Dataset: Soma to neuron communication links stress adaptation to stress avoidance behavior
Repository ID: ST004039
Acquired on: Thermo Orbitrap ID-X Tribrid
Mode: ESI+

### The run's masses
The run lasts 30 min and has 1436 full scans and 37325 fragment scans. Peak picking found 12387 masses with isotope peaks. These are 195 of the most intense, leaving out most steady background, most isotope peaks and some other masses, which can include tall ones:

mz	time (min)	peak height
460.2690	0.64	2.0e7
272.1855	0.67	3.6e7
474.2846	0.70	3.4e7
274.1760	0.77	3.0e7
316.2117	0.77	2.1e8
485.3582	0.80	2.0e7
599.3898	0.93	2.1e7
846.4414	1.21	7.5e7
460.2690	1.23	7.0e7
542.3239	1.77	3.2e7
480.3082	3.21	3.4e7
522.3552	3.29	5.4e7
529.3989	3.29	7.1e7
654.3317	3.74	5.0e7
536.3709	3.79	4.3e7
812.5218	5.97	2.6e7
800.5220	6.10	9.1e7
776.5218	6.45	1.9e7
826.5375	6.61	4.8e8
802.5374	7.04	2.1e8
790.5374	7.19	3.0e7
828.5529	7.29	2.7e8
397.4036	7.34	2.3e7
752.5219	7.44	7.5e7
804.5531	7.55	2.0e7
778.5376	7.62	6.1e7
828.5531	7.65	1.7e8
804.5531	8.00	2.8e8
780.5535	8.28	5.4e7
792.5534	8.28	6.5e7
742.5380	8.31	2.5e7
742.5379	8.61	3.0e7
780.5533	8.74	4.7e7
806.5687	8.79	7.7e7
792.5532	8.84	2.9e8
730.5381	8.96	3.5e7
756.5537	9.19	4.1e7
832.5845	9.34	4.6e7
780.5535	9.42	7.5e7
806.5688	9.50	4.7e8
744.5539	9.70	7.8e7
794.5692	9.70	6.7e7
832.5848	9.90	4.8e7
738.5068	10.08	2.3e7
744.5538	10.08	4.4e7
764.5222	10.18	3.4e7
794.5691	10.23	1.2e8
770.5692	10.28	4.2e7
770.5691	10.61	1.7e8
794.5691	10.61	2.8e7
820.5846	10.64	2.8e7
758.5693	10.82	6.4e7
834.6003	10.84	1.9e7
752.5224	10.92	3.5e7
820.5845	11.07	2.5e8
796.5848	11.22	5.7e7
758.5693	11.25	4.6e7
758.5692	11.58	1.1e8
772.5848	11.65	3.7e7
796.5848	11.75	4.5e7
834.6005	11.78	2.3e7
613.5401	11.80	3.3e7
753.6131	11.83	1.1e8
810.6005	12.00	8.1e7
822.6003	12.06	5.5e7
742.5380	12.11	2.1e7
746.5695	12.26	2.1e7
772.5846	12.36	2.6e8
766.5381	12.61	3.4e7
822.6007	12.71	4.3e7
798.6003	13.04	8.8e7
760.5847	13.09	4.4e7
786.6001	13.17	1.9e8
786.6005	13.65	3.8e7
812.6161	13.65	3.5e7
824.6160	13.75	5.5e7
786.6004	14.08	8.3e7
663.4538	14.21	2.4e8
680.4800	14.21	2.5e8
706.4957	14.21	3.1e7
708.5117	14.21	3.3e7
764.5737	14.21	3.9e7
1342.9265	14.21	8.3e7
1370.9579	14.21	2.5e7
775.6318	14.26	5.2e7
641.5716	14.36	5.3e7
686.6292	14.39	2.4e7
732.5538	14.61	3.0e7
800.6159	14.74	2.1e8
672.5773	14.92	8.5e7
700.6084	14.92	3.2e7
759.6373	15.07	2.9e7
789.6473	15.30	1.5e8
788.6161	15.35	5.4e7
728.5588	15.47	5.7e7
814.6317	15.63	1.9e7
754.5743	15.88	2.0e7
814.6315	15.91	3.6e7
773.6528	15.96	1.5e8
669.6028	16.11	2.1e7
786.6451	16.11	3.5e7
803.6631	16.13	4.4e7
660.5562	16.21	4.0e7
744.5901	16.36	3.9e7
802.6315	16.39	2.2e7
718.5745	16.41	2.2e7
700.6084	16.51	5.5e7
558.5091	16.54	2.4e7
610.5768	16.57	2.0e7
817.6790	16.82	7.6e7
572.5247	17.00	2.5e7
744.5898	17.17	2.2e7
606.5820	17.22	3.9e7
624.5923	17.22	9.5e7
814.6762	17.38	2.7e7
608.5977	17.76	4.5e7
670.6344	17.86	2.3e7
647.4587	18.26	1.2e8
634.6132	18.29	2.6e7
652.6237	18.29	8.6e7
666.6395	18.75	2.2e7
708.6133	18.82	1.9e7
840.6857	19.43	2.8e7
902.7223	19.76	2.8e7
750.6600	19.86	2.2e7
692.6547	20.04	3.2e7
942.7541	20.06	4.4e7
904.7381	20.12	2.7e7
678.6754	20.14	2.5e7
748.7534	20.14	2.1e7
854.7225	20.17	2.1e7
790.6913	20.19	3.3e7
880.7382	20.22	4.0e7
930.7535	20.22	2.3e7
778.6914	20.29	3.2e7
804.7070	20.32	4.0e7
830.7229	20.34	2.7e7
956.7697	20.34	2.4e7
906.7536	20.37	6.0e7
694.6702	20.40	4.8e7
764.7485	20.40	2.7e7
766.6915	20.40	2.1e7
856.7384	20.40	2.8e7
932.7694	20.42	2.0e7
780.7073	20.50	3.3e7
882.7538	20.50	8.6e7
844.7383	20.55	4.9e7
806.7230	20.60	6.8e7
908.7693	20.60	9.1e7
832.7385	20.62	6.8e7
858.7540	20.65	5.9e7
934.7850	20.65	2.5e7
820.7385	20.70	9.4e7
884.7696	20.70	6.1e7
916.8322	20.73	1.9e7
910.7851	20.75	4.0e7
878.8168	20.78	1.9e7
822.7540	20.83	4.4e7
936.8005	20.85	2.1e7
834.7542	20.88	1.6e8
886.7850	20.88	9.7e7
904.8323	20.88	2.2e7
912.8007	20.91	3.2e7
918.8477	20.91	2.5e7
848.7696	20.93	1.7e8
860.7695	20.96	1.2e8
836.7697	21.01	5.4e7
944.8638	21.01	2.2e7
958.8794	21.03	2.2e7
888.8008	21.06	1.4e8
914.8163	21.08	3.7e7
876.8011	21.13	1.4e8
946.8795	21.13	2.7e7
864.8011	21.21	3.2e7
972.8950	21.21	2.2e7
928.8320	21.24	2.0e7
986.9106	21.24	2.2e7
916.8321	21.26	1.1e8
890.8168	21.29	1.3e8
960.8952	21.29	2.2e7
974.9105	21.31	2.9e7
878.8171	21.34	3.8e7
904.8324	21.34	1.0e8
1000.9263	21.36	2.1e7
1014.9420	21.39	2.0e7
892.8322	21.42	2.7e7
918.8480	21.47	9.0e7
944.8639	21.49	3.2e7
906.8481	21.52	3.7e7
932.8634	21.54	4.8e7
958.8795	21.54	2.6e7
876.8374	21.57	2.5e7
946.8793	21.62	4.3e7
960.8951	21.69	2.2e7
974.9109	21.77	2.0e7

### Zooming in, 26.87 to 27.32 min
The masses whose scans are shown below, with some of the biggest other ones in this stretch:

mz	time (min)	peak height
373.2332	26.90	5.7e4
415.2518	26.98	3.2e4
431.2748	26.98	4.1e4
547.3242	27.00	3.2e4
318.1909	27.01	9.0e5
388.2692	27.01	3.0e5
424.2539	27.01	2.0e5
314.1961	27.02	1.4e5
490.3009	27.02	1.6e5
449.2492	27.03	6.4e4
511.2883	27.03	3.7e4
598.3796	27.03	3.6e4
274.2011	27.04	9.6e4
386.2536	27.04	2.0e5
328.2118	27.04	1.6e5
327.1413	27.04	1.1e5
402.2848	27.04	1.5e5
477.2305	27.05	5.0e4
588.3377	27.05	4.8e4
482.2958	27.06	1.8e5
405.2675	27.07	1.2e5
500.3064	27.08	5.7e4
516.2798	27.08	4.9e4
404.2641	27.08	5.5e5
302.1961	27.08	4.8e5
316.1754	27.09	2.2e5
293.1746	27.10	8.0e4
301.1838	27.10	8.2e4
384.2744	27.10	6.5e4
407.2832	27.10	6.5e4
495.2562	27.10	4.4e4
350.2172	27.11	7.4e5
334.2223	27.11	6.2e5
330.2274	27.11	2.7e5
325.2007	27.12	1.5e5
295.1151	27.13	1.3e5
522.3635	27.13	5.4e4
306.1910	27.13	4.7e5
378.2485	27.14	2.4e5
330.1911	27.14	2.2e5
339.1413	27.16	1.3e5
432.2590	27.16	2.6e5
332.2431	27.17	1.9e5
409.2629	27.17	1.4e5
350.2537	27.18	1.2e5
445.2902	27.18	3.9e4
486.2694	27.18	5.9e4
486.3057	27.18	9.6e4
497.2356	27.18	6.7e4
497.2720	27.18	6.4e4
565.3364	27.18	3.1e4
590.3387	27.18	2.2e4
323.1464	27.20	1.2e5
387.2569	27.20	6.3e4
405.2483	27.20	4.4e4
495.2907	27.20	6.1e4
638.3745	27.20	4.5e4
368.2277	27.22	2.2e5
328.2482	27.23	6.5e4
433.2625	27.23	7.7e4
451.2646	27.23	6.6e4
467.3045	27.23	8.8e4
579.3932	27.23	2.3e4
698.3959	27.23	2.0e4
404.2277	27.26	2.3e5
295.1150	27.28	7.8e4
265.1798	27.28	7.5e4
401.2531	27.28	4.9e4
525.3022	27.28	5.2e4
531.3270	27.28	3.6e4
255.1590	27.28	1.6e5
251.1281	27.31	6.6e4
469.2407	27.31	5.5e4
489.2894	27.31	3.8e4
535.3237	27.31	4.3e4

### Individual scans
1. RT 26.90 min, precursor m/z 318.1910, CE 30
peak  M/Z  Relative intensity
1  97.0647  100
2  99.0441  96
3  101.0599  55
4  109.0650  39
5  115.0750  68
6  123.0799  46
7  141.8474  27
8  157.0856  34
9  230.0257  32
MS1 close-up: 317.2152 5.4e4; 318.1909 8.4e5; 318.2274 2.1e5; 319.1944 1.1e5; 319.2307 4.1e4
Likely formula C15H24O6 ([M+NH4]+, ion C15H28NO6+). Estimated probability 0.87.
Peak assignments:
  m/z 97.0647 C6H9O+
  m/z 99.0441 C5H7O2+
  m/z 101.0599 C5H9O2+
  m/z 109.0650 C7H9O+
  m/z 115.0750 C6H11O2+
  m/z 123.0799 C8H11O+
  m/z 157.0856 C8H13O3+

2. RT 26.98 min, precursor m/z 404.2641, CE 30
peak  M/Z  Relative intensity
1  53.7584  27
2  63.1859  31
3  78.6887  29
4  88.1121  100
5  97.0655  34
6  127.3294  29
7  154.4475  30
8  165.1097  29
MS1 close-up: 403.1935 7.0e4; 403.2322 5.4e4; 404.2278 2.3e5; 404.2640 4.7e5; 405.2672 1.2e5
Best ion formula, uncertain: C20H38NO7+. A better scan would help confirm this. Much of the strong signal is not assigned to this ion.

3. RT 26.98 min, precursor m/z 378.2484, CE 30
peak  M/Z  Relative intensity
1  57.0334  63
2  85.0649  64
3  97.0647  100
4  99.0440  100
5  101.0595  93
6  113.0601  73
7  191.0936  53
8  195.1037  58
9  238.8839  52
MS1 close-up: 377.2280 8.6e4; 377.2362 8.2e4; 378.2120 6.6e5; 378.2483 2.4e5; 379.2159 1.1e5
The ion is C18H36NO7+. Estimated probability 0.99.
Peak assignments:
  m/z 57.0334 C3H5O+
  m/z 85.0649 C5H9O+
  m/z 97.0647 C6H9O+
  m/z 99.0440 C5H7O2+
  m/z 101.0595 C5H9O2+
  m/z 113.0601 C6H9O2+
  m/z 191.0936 C11H13NO2+•
  m/z 195.1037 C14H13N+•

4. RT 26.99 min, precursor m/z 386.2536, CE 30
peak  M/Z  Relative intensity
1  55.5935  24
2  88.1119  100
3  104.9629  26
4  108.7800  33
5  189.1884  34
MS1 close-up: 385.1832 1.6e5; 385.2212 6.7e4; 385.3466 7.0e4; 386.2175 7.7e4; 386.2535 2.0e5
Best ion formula, uncertain: C20H36NO6+. A better scan would help confirm this. Much of the strong signal is not assigned to this ion. The spectrum may be mixed.

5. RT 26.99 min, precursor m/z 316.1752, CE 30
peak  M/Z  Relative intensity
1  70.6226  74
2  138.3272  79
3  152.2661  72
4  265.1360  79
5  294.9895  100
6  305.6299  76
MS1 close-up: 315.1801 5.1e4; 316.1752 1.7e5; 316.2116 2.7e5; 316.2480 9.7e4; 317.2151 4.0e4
The ion is C15H26NO6+. A better scan would help confirm this. Much of the strong signal is not assigned to this ion. The spectrum may be mixed.

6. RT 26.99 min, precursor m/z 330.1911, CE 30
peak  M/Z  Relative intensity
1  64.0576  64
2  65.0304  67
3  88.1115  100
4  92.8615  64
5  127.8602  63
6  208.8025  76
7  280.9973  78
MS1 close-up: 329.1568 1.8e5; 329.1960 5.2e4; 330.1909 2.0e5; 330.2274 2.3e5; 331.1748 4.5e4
Best ion formula, uncertain: C16H28NO6+. Much of the strong signal is not assigned to this ion. The spectrum may be mixed.

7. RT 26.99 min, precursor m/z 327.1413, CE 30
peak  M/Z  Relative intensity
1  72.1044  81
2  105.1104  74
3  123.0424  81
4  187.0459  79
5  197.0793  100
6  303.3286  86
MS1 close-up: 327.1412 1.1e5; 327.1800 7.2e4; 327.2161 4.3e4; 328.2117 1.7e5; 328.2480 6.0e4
Best ion formula, uncertain: C14H24NaO7+. Another ion of the same compound would help confirm this. Much of the strong signal is not assigned to this ion. The spectrum may be mixed.

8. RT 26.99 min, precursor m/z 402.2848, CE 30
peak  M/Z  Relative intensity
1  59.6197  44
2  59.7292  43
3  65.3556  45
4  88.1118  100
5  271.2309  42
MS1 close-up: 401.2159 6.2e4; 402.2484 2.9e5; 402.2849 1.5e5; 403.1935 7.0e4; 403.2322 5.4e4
Best ion formula, uncertain: C21H40NO6+. A better scan would help confirm this. The spectrum may be mixed.

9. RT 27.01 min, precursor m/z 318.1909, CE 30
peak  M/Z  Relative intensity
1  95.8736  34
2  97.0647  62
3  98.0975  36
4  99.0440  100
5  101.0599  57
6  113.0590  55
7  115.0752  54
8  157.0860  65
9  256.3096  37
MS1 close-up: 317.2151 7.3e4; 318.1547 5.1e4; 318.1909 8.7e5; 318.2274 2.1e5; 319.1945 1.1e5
Likely formula C15H24O6 ([M+NH4]+, ion C15H28NO6+). Estimated probability 0.88.
Peak assignments:
  m/z 97.0647 C6H9O+
  m/z 99.0440 C5H7O2+
  m/z 101.0599 C5H9O2+
  m/z 113.0590 C6H9O2+
  m/z 115.0752 C6H11O2+
  m/z 157.0860 C8H13O3+

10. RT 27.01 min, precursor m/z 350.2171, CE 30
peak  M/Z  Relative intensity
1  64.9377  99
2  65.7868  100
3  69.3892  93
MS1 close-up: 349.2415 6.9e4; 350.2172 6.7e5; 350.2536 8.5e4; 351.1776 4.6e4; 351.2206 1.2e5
The ion is C16H32NO7+. A better scan would help confirm this. Much of the strong signal is not assigned to this ion.

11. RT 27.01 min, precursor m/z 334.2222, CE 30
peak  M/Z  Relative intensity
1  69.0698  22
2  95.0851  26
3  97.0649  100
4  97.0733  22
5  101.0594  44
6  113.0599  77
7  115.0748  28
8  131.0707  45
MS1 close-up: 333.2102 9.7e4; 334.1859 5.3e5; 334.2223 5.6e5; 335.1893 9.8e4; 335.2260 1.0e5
The ion is C16H32NO6+. Estimated probability 0.95.
Peak assignments:
  m/z 69.0698 C5H9+
  m/z 95.0851 C7H11+
  m/z 97.0649 C6H9O+
  m/z 101.0594 C5H9O2+
  m/z 113.0599 C6H9O2+
  m/z 115.0748 C6H11O2+
  m/z 131.0707 C6H11O3+

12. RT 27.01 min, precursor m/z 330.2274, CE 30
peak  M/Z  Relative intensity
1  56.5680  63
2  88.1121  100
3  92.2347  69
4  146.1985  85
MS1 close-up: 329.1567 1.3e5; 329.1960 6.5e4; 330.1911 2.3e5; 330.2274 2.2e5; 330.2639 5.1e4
Best ion formula, uncertain: C17H32NO5+. A better scan would help confirm this. Much of the strong signal is not assigned to this ion. The spectrum may be mixed.

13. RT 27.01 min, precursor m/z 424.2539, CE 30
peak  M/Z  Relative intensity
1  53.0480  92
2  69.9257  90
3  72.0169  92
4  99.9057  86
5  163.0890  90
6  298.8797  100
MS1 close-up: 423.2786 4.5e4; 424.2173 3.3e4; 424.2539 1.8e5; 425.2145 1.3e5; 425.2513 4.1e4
Best ion formula, uncertain: C19H38NO9+. Another ion of the same compound would help confirm this. Much of the strong signal is not assigned to this ion.

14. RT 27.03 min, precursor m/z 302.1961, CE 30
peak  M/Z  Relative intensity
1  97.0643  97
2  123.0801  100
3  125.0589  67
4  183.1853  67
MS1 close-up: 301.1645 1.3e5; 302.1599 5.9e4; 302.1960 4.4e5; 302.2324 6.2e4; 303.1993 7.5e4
The ion is C15H28NO5+. Estimated probability 0.93.
Structure candidates for C15H24O5 [M+NH4]+, most likely first:
  CC1(C2(C)CC(O)C(O)C23CO3)CCC(CO)=CC1O 18%
  CC1=CC(O)C(C)(C2(C)CC(O)C(O)C23CO3)CC1O 8%
  something else 74%
Peak assignments:
  m/z 97.0643 C6H9O+
  m/z 123.0801 C8H11O+
  m/z 125.0589 C7H9O2+

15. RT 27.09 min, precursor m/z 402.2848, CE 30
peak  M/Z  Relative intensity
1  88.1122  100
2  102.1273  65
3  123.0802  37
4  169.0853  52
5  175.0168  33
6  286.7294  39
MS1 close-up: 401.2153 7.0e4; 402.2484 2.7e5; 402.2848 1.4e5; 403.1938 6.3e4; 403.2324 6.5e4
Best ion formula, uncertain: C21H40NO6+. A better scan would help confirm this. Estimated probability 0.89. The spectrum may be mixed.
Peak assignments:
  m/z 88.1122 C5H14N+
  m/z 102.1273 C6H16N+
  m/z 123.0802 C8H11O+
  m/z 169.0853 C9H13O3+

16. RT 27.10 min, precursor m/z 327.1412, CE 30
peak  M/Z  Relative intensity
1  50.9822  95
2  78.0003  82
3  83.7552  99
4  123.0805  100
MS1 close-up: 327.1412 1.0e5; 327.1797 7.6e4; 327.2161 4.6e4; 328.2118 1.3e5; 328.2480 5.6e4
Best ion formula, uncertain: C14H24NaO7+. Another ion of the same compound would help confirm this. Much of the strong signal is not assigned to this ion. The spectrum may be mixed.

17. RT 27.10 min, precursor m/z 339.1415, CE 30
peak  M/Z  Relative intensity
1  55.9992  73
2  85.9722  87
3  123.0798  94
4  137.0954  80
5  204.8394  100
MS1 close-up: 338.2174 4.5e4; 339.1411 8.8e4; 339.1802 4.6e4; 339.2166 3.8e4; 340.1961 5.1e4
The ion is C15H24NaO7+. Another ion of the same compound would help confirm this. Much of the strong signal is not assigned to this ion. The spectrum may be mixed.

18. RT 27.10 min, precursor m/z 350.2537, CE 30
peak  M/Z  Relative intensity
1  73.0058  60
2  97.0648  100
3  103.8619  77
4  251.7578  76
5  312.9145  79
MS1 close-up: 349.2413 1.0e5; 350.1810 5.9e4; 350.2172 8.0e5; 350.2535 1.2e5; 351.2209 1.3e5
Best ion formula, uncertain: C17H36NO6+. A better scan would help confirm this. Much of the strong signal is not assigned to this ion. The spectrum may be mixed.

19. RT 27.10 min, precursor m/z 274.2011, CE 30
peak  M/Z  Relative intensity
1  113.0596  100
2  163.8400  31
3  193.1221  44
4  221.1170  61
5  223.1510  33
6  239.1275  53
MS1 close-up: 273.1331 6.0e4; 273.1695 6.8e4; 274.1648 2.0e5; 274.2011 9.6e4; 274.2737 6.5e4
Best ion formula, uncertain: C14H28NO4+. A better scan would help confirm this. The spectrum may be mixed.

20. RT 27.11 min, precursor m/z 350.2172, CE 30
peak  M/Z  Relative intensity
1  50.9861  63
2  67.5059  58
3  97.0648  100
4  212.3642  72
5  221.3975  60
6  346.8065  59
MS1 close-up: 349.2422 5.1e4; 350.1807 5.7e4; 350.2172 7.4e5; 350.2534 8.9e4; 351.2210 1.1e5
Best ion formula, uncertain: C16H32NO7+. A better scan would help confirm this. Much of the strong signal is not assigned to this ion.

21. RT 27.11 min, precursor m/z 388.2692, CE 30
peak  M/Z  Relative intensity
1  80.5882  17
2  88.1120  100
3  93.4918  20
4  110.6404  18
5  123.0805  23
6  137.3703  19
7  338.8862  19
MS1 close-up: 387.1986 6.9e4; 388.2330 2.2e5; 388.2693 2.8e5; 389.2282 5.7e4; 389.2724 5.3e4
Best ion formula, uncertain: C20H38NO6+. Estimated probability 0.87. The spectrum may be mixed.
Peak assignments:
  m/z 88.1120 C5H14N+
  m/z 123.0805 C8H11O+

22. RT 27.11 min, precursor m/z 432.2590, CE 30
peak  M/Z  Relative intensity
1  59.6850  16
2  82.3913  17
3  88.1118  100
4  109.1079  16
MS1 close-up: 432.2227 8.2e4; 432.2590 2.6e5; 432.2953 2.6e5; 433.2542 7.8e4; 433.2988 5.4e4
Best ion formula, uncertain: C21H38NO8+. A better scan would help confirm this. Estimated probability 0.76. The spectrum may be mixed.
Peak assignments:
  m/z 88.1118 C5H14N+

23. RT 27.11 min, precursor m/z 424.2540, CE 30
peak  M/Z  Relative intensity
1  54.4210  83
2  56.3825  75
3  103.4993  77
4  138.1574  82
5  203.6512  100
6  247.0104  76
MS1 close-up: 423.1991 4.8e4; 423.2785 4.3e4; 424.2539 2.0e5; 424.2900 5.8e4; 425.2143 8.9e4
Best ion formula, uncertain: C19H38NO9+. Another ion of the same compound would help confirm this. Much of the strong signal is not assigned to this ion.

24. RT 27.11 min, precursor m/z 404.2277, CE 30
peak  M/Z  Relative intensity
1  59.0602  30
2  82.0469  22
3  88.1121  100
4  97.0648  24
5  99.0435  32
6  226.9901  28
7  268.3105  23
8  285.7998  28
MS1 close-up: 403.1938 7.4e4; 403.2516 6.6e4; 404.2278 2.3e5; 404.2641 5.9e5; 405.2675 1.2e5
Best ion formula, uncertain: C19H34NO8+. Another ion of the same compound would help confirm this. Estimated probability 0.80. The spectrum may be mixed.
Peak assignments:
  m/z 88.1121 C5H14N+
  m/z 97.0648 C6H9O+
  m/z 99.0435 C5H7O2+

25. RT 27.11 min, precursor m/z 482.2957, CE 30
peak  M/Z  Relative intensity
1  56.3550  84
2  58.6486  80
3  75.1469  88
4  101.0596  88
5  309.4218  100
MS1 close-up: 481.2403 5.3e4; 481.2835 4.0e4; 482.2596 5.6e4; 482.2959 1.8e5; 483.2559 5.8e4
Best ion formula, uncertain: C22H44NO10+. Another ion of the same compound would help confirm this. Much of the strong signal is not assigned to this ion.

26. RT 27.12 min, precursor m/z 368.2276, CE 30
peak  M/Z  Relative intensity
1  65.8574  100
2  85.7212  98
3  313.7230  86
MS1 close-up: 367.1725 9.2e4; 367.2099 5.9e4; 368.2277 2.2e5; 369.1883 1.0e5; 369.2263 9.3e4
Best ion formula, uncertain: C16H34NO8+. Another ion of the same compound would help confirm this. Much of the strong signal is not assigned to this ion.

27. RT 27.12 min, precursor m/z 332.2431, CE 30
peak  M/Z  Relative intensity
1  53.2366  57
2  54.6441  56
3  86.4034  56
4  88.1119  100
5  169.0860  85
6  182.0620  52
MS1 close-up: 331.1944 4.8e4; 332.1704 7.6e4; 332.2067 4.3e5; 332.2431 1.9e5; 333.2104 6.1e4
Best ion formula, uncertain: C17H34NO5+. A better scan would help confirm this. Much of the strong signal is not assigned to this ion. The spectrum may be mixed.

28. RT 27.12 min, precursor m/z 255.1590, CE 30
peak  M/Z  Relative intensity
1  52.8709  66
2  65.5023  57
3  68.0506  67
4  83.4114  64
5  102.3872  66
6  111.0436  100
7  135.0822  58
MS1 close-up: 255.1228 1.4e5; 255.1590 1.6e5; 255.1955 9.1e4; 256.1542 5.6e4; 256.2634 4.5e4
Best ion formula, uncertain: C14H23O4+. A better scan would help confirm this. Much of the strong signal is not assigned to this ion. The spectrum may be mixed.

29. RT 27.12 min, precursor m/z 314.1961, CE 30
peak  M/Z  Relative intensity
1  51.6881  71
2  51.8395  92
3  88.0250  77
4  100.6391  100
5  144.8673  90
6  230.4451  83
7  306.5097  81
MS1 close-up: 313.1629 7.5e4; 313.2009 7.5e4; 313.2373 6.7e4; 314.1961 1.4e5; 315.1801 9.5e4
Best ion formula, uncertain: C16H28NO5+. Another ion of the same compound would help confirm this. Much of the strong signal is not assigned to this ion. The spectrum may be mixed.

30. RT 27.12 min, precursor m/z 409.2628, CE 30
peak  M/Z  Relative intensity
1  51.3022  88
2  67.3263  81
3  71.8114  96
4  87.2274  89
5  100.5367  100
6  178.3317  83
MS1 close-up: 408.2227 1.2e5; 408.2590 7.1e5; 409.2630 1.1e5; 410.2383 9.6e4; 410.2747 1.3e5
Best ion formula, uncertain: C19H38NO8+. What was isolated is the M+1 isotope of that ion.

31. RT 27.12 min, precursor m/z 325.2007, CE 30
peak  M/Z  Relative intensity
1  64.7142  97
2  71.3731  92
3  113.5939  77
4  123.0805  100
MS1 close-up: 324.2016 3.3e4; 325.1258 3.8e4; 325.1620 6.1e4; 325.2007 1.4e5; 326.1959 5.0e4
Best ion formula, uncertain: C18H29O5+. Another ion of the same compound would help confirm this. Much of the strong signal is not assigned to this ion.

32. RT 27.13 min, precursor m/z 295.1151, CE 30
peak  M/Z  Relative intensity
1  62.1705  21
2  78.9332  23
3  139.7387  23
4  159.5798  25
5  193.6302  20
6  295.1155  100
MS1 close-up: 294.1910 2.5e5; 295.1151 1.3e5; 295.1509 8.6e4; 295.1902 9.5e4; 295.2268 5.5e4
The ion is C13H20NaO6+. Another ion of the same compound would help confirm this. The spectrum may be mixed.

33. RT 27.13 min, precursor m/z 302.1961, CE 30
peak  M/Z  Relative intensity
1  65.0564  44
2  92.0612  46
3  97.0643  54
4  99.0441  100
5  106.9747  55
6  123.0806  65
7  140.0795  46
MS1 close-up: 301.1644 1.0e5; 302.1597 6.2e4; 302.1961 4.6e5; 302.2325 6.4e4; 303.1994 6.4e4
Best ion formula, uncertain: C15H28NO5+. Estimated probability 0.65.
Peak assignments:
  m/z 92.0612 C7H8+•
  m/z 97.0643 C6H9O+
  m/z 99.0441 C5H7O2+
  m/z 123.0806 C8H11O+

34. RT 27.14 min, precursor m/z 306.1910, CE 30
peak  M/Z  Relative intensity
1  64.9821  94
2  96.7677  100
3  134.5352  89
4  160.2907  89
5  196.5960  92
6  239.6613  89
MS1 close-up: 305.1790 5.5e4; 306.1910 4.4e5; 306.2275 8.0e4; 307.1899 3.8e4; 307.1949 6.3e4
Best ion formula, uncertain: C14H28NO6+. A better scan would help confirm this. Much of the strong signal is not assigned to this ion.

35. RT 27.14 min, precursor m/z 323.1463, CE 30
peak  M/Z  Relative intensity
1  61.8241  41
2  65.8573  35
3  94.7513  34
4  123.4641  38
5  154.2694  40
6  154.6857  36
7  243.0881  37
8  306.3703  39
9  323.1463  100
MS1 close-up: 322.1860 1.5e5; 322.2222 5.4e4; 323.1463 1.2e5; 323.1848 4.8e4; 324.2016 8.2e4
The ion is C15H24NaO6+. Another ion of the same compound would help confirm this. Much of the strong signal is not assigned to this ion.

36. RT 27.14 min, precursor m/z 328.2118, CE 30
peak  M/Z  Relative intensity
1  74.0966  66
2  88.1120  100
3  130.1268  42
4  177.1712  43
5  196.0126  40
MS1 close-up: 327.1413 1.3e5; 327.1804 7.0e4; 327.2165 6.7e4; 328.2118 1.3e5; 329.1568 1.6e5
Best ion formula, uncertain: C17H30NO5+. Estimated probability 0.89. The spectrum may be mixed.
Peak assignments:
  m/z 74.0966 C4H12N+
  m/z 88.1120 C5H14N+

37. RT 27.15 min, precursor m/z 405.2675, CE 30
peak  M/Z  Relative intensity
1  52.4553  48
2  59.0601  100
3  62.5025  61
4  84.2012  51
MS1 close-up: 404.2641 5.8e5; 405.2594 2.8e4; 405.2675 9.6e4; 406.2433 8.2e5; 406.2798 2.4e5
Best ion formula, uncertain: C20H38NO7+. What was isolated is the M+1 isotope of that ion. The spectrum may be mixed.

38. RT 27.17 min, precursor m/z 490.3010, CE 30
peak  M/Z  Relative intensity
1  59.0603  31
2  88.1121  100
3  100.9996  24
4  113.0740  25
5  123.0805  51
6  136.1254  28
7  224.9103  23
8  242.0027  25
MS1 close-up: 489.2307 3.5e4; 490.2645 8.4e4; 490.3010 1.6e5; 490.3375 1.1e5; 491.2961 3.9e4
Small ions: 123.0805 C8H11O+, 88.1121 C5H14N+, 59.0603 C2H7N2+. The spectrum may be mixed.

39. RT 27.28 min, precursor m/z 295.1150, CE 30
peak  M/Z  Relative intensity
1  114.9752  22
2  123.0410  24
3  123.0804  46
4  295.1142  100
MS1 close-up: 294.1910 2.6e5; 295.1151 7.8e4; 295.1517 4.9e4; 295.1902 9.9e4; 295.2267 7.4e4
The ion is C13H20NaO6+. Another ion of the same compound would help confirm this. Estimated probability 0.91.
Peak assignments:
  m/z 123.0410 C5H8NaO2+
  m/z 123.0804 C8H11O+
  m/z 295.1142 C13H20NaO6+ precursor

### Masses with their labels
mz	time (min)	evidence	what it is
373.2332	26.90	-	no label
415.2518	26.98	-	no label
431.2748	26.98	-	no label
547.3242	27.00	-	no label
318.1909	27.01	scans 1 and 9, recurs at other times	probably C15H24O6 [M+NH4]+ (perhaps background, or a peak's tail)
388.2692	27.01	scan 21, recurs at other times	tentatively C20H38NO6+ (the spectrum may be mixed) (perhaps background, or a peak's tail)
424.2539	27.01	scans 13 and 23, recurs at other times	tentatively C19H38NO9+ (the spectrum may be mixed) (perhaps background, or a peak's tail)
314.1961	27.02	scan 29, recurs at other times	tentatively C16H28NO5+ (the spectrum may be mixed) (perhaps background, or a peak's tail)
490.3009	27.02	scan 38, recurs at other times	no label (perhaps background, or a peak's tail)
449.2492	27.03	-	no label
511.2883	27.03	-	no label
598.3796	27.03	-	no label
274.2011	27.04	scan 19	tentatively C14H28NO4+ (the spectrum may be mixed)
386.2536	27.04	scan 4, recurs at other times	tentatively C20H36NO6+ (the spectrum may be mixed) (perhaps background, or a peak's tail)
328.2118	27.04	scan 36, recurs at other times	tentatively C17H30NO5+ (the spectrum may be mixed) (perhaps background, or a peak's tail)
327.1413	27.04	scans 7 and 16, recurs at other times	tentatively C14H24NaO7+ (the spectrum may be mixed) (perhaps background, or a peak's tail)
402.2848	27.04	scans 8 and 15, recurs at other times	tentatively C21H40NO6+ (the spectrum may be mixed) (perhaps background, or a peak's tail)
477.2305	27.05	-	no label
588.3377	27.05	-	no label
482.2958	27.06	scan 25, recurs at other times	tentatively C22H44NO10+ (the spectrum may be mixed) (perhaps background, or a peak's tail)
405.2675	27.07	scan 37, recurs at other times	perhaps an isotope peak of C20H38NO7+ (perhaps background, or a peak's tail)
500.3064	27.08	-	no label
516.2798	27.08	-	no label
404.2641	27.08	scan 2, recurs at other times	tentatively C20H38NO7+ (the spectrum may be mixed) (perhaps background, or a peak's tail)
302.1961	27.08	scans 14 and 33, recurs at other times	C15H28NO5+ (perhaps background, or a peak's tail)
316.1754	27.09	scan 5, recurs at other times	probably C15H26NO6+ (the spectrum may be mixed) (perhaps background, or a peak's tail)
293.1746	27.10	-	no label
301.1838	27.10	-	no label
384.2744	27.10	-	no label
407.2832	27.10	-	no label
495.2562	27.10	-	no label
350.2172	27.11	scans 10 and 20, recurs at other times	probably C16H32NO7+ (the spectrum may be mixed) (perhaps background, or a peak's tail)
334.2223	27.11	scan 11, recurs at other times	C16H32NO6+ (perhaps background, or a peak's tail)
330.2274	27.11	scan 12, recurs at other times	tentatively C17H32NO5+ (the spectrum may be mixed) (perhaps background, or a peak's tail)
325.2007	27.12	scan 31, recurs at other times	tentatively C18H29O5+ (the spectrum may be mixed) (perhaps background, or a peak's tail)
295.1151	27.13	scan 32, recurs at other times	probably C13H20NaO6+ (the spectrum may be mixed) (perhaps background, or a peak's tail)
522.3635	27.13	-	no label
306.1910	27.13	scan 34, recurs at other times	tentatively C14H28NO6+ (the spectrum may be mixed) (perhaps background, or a peak's tail)
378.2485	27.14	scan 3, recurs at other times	C18H36NO7+ (perhaps background, or a peak's tail)
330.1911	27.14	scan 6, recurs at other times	tentatively C16H28NO6+ (the spectrum may be mixed) (perhaps background, or a peak's tail)
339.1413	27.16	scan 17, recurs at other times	probably C15H24NaO7+ (the spectrum may be mixed) (perhaps background, or a peak's tail)
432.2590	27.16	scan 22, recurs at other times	tentatively C21H38NO8+ (the spectrum may be mixed) (perhaps background, or a peak's tail)
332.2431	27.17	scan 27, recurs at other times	tentatively C17H34NO5+ (the spectrum may be mixed) (perhaps background, or a peak's tail)
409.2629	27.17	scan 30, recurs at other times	perhaps an isotope peak of C19H38NO8+ (perhaps background, or a peak's tail)
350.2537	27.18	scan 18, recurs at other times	tentatively C17H36NO6+ (the spectrum may be mixed) (perhaps background, or a peak's tail)
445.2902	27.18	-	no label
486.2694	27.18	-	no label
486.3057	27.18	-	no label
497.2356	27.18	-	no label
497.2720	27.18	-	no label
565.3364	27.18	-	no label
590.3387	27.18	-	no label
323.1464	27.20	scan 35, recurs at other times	probably C15H24NaO6+ (the spectrum may be mixed) (perhaps background, or a peak's tail)
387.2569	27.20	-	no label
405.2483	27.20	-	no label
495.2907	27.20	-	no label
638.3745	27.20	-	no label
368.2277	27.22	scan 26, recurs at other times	tentatively C16H34NO8+ (the spectrum may be mixed) (perhaps background, or a peak's tail)
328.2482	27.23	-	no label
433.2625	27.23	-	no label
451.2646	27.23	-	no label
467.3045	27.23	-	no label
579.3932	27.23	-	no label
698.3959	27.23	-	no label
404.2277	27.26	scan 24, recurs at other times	tentatively C19H34NO8+ (the spectrum may be mixed) (perhaps background, or a peak's tail)
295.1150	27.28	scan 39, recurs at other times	probably C13H20NaO6+ (perhaps background, or a peak's tail)
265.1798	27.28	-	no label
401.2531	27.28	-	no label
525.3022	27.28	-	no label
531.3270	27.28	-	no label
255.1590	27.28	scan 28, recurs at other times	tentatively C14H23O4+ (the spectrum may be mixed) (perhaps background, or a peak's tail)
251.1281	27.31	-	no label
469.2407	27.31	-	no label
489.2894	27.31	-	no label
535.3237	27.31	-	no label